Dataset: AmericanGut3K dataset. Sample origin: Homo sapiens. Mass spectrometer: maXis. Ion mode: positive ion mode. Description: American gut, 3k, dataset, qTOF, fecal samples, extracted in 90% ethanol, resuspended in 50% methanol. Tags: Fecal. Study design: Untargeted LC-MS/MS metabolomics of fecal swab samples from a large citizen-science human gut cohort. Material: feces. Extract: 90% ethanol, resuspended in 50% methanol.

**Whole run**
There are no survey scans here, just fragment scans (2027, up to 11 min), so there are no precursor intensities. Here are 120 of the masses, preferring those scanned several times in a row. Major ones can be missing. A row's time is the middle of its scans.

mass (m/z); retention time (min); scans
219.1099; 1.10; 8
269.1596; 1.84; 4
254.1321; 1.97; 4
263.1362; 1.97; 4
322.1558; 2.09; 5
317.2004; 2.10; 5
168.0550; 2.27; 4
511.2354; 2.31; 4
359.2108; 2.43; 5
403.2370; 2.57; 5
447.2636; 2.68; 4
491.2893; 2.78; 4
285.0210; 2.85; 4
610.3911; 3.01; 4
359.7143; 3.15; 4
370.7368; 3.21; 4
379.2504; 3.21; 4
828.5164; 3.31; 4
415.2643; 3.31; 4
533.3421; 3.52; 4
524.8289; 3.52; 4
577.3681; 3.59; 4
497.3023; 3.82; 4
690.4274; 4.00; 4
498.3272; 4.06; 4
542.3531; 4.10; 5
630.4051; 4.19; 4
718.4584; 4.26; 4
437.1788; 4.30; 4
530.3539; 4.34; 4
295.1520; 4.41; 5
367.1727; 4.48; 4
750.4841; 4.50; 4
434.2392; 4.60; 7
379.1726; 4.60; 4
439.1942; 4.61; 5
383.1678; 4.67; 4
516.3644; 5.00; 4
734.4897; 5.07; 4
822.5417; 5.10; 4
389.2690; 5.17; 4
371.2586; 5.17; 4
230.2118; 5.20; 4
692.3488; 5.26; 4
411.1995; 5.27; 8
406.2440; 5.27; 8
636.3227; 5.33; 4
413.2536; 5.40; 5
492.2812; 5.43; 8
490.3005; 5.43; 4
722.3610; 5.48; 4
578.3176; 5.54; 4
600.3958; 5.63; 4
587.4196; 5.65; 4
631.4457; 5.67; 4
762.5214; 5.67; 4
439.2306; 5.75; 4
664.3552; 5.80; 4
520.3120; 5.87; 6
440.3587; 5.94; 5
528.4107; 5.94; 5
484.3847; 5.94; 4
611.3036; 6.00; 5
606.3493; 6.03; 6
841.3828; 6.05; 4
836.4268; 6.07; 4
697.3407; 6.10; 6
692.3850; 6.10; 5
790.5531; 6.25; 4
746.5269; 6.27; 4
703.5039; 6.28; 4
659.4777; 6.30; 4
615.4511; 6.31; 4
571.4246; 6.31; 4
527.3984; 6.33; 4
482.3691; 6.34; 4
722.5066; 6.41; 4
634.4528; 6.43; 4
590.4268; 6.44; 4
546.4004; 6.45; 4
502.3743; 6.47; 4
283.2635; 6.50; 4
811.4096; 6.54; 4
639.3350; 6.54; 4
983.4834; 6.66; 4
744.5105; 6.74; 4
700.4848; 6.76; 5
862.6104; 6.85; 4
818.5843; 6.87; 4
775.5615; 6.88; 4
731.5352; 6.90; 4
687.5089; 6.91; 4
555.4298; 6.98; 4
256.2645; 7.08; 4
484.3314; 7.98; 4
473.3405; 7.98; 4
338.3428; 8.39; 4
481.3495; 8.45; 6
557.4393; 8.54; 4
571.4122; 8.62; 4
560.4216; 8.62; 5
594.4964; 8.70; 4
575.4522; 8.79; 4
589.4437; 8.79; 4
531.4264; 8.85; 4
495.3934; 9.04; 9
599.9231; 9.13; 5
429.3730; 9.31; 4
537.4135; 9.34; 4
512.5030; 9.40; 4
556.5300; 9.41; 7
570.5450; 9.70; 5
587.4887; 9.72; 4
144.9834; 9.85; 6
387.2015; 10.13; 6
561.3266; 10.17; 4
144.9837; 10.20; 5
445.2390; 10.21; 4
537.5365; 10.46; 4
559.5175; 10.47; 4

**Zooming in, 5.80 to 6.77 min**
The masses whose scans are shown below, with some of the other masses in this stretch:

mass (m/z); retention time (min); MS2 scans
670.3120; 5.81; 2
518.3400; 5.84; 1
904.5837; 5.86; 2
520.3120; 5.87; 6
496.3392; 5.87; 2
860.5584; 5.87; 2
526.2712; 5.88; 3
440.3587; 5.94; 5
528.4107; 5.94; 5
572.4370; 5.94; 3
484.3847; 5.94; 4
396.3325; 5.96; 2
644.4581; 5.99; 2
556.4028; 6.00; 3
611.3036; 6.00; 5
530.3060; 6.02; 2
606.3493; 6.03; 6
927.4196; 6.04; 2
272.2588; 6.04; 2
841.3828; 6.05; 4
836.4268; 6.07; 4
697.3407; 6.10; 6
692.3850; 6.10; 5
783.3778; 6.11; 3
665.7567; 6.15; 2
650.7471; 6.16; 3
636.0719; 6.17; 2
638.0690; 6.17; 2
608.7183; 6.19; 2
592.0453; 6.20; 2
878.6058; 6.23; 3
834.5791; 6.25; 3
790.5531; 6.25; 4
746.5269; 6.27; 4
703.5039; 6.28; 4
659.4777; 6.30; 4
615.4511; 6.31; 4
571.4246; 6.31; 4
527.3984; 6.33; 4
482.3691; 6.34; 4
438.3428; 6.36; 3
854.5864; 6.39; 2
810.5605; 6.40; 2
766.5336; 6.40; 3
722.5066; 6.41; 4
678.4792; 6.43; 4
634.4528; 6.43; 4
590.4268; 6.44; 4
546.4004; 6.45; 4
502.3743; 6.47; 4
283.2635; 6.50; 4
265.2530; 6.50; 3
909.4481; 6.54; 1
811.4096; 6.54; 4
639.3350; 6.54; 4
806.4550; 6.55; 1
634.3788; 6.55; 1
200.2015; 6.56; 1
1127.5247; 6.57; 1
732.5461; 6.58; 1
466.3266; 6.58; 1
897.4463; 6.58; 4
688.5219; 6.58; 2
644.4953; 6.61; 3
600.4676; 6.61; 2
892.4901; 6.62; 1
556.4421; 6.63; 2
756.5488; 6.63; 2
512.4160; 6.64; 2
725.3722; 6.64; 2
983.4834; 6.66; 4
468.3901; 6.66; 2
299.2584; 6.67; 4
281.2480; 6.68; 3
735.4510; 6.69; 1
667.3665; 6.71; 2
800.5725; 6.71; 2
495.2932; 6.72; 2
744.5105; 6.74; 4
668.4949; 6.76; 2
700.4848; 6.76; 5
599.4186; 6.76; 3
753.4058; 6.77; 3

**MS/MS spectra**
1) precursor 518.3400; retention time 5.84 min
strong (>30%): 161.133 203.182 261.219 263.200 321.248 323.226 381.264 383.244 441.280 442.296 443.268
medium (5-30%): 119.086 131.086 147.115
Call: By mass alone: 131.086 C10H11+.

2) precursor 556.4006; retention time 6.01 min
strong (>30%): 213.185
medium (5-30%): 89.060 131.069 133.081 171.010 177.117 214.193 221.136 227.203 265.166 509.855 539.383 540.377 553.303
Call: By mass alone: 89.060 C4H9O2+. Possible markers: 89.060 (polyethylene glycol unit).

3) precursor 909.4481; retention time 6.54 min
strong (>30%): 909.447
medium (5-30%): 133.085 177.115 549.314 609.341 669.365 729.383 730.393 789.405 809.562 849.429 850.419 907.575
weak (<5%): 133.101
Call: Ion formula probably C44H70NaO18+. A better scan would help confirm this. Estimated probability 0.80.
Peak assignments: 849.429 C44H65O16+ | 909.447 C44H70NaO18+ precursor

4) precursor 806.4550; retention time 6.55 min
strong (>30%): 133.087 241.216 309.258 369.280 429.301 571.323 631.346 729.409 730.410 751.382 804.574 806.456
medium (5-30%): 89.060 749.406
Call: Ion formula probably C39H68NO16+. A better scan would help confirm this. Estimated probability 0.71.
Peak assignments: 89.060 C4H9O2+ | 241.216 C15H29O2+ | 309.258 C23H33+ | 369.280 C25H37O2+ | 429.301 C27H41O4+ | 730.410 C37H62O14+• | 806.456 C39H68NO16+ precursor

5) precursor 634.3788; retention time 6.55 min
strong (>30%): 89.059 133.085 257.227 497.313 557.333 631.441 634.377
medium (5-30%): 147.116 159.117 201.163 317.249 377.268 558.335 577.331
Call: Ion formula probably C31H56NO12+. This ion alone may not settle the call. Estimated probability 0.66.
Peak assignments: 89.059 C4H9O2+ | 147.116 C11H15+ | 159.117 C12H15+ | 201.163 C15H21+ | 257.227 C19H29+ | 317.249 C21H33O2+ | 377.268 C23H37O4+ | 557.333 C29H49O10+ (loss of C2H7NO2) | 634.377 C31H56NO12+ precursor

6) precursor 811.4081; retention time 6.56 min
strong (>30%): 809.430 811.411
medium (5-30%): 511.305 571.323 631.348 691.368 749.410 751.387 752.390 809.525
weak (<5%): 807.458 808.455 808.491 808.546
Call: Ion formula probably C39H64NaO16+. A better scan would help confirm this. Estimated probability 0.77.
Peak assignments: 511.305 C29H44NaO6+ | 571.323 C31H48NaO8+ | 631.348 C33H52NaO10+ | 749.410 C38H62NaO13+ (loss of CH2O3) | 751.387 C37H60NaO14+ (loss of C2H4O2) | 811.411 C39H64NaO16+ precursor

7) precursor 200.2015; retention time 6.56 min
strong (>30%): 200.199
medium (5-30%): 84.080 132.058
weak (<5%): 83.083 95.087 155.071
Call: Ion C12H26NO+, likely [M+H]+ of C12H25NO; structure open.

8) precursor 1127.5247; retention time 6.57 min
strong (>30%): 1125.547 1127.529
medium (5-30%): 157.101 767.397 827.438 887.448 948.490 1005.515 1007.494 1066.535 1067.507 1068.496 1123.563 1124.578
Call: Precursor loses C2H4O2 to 1067.507. By mass alone: 157.101 C12H13+.

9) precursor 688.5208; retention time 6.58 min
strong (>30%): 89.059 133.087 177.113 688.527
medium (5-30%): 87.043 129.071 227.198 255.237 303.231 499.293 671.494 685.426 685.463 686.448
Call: Precursor loses NH3 to 671.494. By mass alone: 89.059 C4H9O2+, 87.043 C4H7O2+. Possible markers: 89.059 (polyethylene glycol unit).

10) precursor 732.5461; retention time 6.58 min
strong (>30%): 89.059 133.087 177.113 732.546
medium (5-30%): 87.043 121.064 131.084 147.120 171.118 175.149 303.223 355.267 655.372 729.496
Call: Ion formula probably C36H78NO13+.

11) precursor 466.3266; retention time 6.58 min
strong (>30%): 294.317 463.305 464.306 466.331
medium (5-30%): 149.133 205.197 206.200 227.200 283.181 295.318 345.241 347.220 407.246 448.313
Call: The ion is C23H49NO6P+. A better scan would help confirm this.

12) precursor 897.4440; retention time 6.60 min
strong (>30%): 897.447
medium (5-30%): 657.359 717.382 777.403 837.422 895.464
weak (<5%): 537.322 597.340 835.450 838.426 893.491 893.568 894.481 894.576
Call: Ion formula probably C43H70NaO18+. A better scan would help confirm this.

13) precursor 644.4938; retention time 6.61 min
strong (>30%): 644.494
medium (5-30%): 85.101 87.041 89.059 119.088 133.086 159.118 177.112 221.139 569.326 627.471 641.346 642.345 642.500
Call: Ion formula probably C32H70NO11+.

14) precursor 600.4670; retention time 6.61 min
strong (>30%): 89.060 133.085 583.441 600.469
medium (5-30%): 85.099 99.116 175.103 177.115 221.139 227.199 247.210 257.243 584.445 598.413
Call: The ion is C30H66NO10+.

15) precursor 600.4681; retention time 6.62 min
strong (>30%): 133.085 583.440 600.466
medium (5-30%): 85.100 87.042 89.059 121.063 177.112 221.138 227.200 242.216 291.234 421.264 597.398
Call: Likely Polidocanol, CCCCCCCCCCCCOCCOCCOCCOCCOCCOCCOCCOCCOCCO or a close isomer (C30H62O10, [M+NH4]+). Estimated probability 0.78.
Peak assignments: 85.100 C6H13+ | 89.059 C4H9O2+ | 221.138 C10H21O5+ | 227.200 C14H27O2+ | 583.440 C30H63O10+ (loss of NH3) | 600.466 C30H66NO10+ precursor

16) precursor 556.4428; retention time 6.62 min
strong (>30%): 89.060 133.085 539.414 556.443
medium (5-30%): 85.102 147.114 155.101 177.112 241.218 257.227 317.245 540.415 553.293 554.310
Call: Ion C28H62NO9+, likely [M+NH4]+ of C28H58O9; structure open. Estimated probability 0.90.
Peak assignments: 85.102 C6H13+ | 89.060 C4H9O2+ | 257.227 C19H29+ | 539.414 C28H59O9+ (loss of NH3) | 556.443 C28H62NO9+ precursor
Structure candidates for C28H58O9 [M+NH4]+, most likely first: Octaethylene glycol monododecyl ether, CCCCCCCCCCCCOCCOCCOCCOCCOCCOCCOCCOCCO, p=50% | not listed, p=50%

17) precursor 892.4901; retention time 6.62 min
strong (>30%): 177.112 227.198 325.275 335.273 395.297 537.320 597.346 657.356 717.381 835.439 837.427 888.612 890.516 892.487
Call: Ion formula probably C43H74NO18+. Estimated probability 0.54.
Peak assignments: 325.275 C20H37O3+ | 335.273 C25H35+ | 597.346 C28H53O13+ | 892.487 C43H74NO18+ precursor

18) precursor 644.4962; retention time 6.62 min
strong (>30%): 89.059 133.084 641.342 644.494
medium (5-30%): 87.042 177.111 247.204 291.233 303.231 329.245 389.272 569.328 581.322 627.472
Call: Ion formula probably C32H70NO11+.

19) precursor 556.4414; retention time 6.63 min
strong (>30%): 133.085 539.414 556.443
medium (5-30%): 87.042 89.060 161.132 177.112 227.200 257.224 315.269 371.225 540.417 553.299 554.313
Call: Ion C28H62NO9+, likely [M+NH4]+ of C28H58O9; structure open. Estimated probability 0.90.
Peak assignments: 89.060 C4H9O2+ | 161.132 C12H17+ | 227.200 C14H27O2+ | 257.224 C19H29+ | 371.225 C16H35O9+ | 539.414 C28H59O9+ (loss of NH3) | 556.443 C28H62NO9+ precursor
Structure candidates for C28H58O9 [M+NH4]+, most likely first: Octaethylene glycol monododecyl ether, CCCCCCCCCCCCOCCOCCOCCOCCOCCOCCOCCOCCO, p=50% | not listed, p=50%

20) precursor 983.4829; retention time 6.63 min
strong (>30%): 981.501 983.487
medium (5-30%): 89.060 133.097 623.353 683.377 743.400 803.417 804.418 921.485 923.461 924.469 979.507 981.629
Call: Ion formula probably C47H76NaO20+. A better scan would help confirm this. Estimated probability 0.79.
Peak assignments: 89.060 C4H9O2+ | 623.353 C35H52NaO8+ | 803.417 C41H64NaO14+ | 921.485 C46H74NaO17+ (loss of CH2O3) | 983.487 C47H76NaO20+ precursor

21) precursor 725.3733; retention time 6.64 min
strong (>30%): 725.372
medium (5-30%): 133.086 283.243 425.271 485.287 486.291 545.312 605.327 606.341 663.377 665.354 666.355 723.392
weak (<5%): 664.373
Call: Ion formula probably C35H58NaO14+. A better scan would help confirm this. Estimated probability 0.79.
Peak assignments: 283.243 C21H31+ | 485.287 C27H42NaO6+ | 486.291 C27H43NaO6+• | 605.327 C31H50NaO10+ | 606.341 C33H50O10+• | 665.354 C35H53O12+ | 666.355 C33H55NaO12+• | 725.372 C35H58NaO14+ precursor

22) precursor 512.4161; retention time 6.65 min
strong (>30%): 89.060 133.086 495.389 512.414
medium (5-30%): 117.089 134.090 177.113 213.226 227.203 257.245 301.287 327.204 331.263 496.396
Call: Ion C26H58NO8+, likely [M+NH4]+ of C26H54O8; structure open. A better scan would help confirm this. Estimated probability 0.70.
Peak assignments: 89.060 C4H9O2+ | 495.389 C26H55O8+ (loss of NH3) | 512.414 C26H58NO8+ precursor
Structure candidates for C26H54O8 [M+NH4]+, most likely first: Dodecylheptaglycol, CCCCCCCCCCCCOCCOCCOCCOCCOCCOCCOCCO, p=24% | not listed, p=76%

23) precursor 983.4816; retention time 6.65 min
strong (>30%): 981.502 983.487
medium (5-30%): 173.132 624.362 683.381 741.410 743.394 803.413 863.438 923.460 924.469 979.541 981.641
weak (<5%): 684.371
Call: Ion formula probably C47H76NaO20+. A better scan would help confirm this. Estimated probability 0.81.
Peak assignments: 173.132 C13H17+ | 624.362 C35H53NaO8+• | 741.410 C31H65O19+ | 743.394 C39H60NaO12+ | 803.413 C41H64NaO14+ | 923.460 C45H72NaO18+ (loss of C2H4O2) | 983.487 C47H76NaO20+ precursor

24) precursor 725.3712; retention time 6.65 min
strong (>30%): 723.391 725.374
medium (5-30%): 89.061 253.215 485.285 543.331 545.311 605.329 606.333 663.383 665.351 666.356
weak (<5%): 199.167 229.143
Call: Ion formula probably C35H58NaO14+. A better scan would help confirm this. Estimated probability 0.79.
Peak assignments: 229.143 C12H21O4+ | 485.285 C27H42NaO6+ | 545.311 C29H46NaO8+ | 725.374 C35H58NaO14+ precursor

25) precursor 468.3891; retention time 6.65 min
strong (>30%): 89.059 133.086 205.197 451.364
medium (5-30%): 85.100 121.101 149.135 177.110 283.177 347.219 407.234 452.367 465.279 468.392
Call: Ion formula probably C24H54NO7+. A better scan would help confirm this.

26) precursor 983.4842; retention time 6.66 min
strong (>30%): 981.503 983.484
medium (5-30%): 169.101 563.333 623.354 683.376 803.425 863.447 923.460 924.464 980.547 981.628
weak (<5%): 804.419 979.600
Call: Ion formula probably C47H76NaO20+. A better scan would help confirm this.

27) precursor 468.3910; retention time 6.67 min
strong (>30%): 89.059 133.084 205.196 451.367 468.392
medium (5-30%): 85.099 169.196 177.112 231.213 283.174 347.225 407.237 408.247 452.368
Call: Ion formula probably C24H54NO7+. A better scan would help confirm this.

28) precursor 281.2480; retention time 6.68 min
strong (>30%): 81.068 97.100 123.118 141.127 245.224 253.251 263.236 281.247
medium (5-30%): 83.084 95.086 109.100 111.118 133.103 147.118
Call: The ion is C18H33O2+. A better scan would help confirm this.

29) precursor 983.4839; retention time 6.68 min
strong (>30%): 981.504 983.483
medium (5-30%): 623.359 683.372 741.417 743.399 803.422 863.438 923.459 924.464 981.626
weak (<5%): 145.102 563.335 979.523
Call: Ion formula probably C47H76NaO20+. A better scan would help confirm this. Estimated probability 0.79.
Peak assignments: 741.417 C40H62NaO11+ | 923.459 C45H72NaO18+ (loss of C2H4O2) | 983.483 C47H76NaO20+ precursor

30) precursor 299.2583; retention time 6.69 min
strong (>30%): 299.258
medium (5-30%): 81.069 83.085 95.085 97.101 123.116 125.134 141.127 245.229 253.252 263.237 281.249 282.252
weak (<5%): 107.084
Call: Ion C18H35O3+, likely [M+H]+ of C18H34O3; structure open. Estimated probability 0.88. Class: Fatty Acyls.
Peak assignments: 81.069 C6H9+ | 83.085 C6H11+ | 95.085 C7H11+ | 97.101 C7H13+ | 123.116 C9H15+ | 141.127 C9H17O+ | 253.252 C17H33O+ (loss of CH2O2) | 263.237 C18H31O+ (loss of 2 H2O) | 281.249 C18H33O2+ (loss of H2O) | 299.258 C18H35O3+ precursor
Structure candidates for C18H34O3 [M+H]+, most likely first: 10-Oxooctadecanoic acid, CCCCCCCCC(=O)CCCCCCCCC(=O)O, p=26% | FA 18:1+1O, CCCCCCCCC1OC1CCCCCCCC(=O)O, p=5% | not listed, p=69%

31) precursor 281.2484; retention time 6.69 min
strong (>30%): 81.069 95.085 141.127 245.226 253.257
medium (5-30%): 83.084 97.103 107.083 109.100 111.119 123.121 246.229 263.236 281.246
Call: Comes out with scan 30, and the two masses fit one molecule, C18H34O3, as [M+H]+ there and [M+H-H2O]+ here. That would make the ion C18H33O2+.
Peak assignments: 81.069 C6H9+ | 95.085 C7H11+ | 109.100 C8H13+ | 141.127 C9H17O+ | 245.226 C18H29+ (loss of 2 H2O) | 263.236 C18H31O+ (loss of H2O) | 281.246 C18H33O2+ precursor

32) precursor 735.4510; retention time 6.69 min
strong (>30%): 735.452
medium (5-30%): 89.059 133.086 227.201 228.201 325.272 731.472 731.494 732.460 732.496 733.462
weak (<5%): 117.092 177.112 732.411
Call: Ion formula probably C35H68NaO14+. This ion alone may not settle the call.

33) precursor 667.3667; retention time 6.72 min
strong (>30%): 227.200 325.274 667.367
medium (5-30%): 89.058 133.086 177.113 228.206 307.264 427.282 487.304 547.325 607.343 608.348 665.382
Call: Precursor loses C2H4O2 to 607.343, C6H12O6 to 487.304.

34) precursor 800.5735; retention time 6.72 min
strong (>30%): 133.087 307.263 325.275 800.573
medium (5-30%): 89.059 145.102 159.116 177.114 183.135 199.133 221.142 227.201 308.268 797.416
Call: Ion formula probably C48H79O9+. The selected precursor is its M+1 isotope peak.

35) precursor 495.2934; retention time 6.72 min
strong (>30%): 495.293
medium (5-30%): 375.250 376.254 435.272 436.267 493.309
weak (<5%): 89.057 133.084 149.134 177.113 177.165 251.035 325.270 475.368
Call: Ion formula probably C25H44NaO8+. A better scan would help confirm this. Estimated probability 0.79.
Peak assignments: 325.270 C18H38NaO3+ | 495.293 C25H44NaO8+ precursor

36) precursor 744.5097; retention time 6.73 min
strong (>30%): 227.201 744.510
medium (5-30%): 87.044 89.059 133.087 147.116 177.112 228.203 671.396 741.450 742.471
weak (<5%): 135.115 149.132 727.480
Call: Ion formula probably C36H74NO14+. Estimated probability 0.59.
Peak assignments: 87.044 C4H7O2+ | 89.059 C4H9O2+ | 147.116 C11H15+ | 149.132 C11H17+ | 227.201 C14H27O2+ | 727.480 C36H71O14+ (loss of NH3) | 744.510 C36H74NO14+ precursor
Structure candidates for C36H70O14 [M+NH4]+, most likely first: CCCCCCCCCCCC(=O)OCCOCCOCCOCCOCCOCCOCCOCCOCCOCCOCCOC(C)=O, p=13% | CCCCCCCCCCCC(=O)OCCOCCOCCOCCOCCOCCOCCOCCOCCOCCOCCC(=O)OC, p=7% | not listed, p=80%

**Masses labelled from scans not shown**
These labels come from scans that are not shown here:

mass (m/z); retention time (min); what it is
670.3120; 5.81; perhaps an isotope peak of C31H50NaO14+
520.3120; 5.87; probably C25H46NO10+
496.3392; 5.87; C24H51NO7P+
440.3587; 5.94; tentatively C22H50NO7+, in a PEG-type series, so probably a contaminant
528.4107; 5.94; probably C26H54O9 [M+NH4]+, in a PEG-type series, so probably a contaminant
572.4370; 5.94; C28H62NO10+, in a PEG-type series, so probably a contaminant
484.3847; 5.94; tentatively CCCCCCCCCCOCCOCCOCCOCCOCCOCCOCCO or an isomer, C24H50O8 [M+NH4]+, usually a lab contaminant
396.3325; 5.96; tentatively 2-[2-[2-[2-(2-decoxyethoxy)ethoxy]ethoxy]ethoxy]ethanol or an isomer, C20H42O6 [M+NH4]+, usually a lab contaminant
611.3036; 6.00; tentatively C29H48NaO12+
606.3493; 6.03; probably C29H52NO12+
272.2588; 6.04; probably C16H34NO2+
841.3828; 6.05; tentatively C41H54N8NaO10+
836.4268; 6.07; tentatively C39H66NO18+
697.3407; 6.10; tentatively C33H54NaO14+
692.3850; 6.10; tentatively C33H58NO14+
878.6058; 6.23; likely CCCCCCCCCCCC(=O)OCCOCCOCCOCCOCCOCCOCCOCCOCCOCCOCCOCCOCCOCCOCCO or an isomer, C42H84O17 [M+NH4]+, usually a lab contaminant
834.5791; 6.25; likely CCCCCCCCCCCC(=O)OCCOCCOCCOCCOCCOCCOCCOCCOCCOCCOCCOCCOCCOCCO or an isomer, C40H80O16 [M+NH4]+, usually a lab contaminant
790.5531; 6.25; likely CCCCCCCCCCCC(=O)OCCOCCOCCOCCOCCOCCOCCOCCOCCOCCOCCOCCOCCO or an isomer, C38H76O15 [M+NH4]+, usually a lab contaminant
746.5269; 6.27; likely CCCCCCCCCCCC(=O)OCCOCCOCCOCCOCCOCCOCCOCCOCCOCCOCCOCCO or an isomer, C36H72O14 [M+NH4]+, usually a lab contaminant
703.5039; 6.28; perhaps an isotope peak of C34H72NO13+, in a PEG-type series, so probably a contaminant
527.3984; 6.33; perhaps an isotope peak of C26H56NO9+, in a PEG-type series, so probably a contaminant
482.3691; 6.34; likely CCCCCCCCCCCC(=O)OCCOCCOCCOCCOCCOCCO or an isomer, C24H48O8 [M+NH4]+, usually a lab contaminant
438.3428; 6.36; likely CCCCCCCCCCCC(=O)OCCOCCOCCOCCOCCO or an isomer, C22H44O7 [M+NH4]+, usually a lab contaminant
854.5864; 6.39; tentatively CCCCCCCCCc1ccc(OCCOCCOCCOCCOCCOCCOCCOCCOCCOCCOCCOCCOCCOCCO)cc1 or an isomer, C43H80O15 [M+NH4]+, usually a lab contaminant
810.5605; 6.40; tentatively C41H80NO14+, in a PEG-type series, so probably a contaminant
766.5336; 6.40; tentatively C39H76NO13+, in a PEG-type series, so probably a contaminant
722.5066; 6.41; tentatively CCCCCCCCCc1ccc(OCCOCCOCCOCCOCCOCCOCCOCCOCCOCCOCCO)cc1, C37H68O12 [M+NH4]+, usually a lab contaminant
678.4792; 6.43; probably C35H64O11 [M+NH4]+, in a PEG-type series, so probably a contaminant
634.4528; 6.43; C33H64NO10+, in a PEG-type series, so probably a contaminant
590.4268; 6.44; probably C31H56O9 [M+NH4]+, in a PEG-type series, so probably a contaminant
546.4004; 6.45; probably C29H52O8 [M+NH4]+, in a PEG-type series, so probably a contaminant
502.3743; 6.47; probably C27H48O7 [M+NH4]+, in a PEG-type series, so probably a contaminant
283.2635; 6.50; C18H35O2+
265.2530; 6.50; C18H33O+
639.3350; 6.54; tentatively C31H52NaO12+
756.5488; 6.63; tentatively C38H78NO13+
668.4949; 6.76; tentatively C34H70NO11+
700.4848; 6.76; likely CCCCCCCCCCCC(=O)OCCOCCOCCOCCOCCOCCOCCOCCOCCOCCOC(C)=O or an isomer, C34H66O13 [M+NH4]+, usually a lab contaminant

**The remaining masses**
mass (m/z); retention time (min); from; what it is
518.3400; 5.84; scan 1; no label
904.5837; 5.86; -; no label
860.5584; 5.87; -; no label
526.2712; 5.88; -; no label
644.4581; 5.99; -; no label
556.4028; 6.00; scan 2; no label
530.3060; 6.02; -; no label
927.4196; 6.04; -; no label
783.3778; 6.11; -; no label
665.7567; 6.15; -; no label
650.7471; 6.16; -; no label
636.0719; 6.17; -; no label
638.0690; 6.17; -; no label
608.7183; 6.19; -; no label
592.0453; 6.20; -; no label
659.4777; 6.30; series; probably a PEG-type polymer or detergent, in a series 44.026 Da apart in neutral mass
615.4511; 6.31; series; probably a PEG-type polymer or detergent, in a series 44.026 Da apart in neutral mass
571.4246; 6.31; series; probably a PEG-type polymer or detergent, in a series 44.026 Da apart in neutral mass
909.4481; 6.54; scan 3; tentatively C44H70NaO18+
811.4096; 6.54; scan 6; tentatively C39H64NaO16+
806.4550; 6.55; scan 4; tentatively C39H68NO16+
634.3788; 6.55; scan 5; tentatively C31H56NO12+
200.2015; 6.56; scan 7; probably C12H25NO [M+H]+
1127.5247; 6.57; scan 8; no label
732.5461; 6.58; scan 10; tentatively C36H78NO13+, in a PEG-type series, so probably a contaminant
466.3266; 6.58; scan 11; probably C23H49NO6P+
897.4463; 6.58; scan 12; tentatively C43H70NaO18+
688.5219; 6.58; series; probably a PEG-type polymer or detergent, in a series 44.026 Da apart in neutral mass
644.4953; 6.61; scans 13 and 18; tentatively C32H70NO11+, in a PEG-type series, so probably a contaminant
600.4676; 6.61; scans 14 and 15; likely Polidocanol or an isomer, C30H62O10 [M+NH4]+, usually a lab contaminant
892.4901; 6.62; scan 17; tentatively C43H74NO18+
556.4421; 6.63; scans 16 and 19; probably C28H58O9 [M+NH4]+, in a PEG-type series, so probably a contaminant
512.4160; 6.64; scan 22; probably C26H54O8 [M+NH4]+, in a PEG-type series, so probably a contaminant
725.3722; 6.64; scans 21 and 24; tentatively C35H58NaO14+
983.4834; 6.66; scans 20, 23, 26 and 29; tentatively C47H76NaO20+
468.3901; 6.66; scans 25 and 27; tentatively C24H54NO7+, in a PEG-type series, so probably a contaminant
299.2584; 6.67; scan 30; probably C18H34O3 [M+H]+
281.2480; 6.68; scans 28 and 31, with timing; probably [M+H-H2O]+ of the molecule that gives 299.2584 (C18H34O3)
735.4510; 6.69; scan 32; tentatively C35H68NaO14+
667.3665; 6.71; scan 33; no label
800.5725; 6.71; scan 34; perhaps an isotope peak of C48H79O9+
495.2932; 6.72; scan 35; tentatively C25H44NaO8+
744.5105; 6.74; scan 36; tentatively C36H74NO14+
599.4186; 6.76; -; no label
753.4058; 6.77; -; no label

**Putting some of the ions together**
- At 6.67 min, 2 masses probably come from one molecule, C18H34O3: 299.2584 [M+H]+ and 281.2480 [M+H-H2O]+.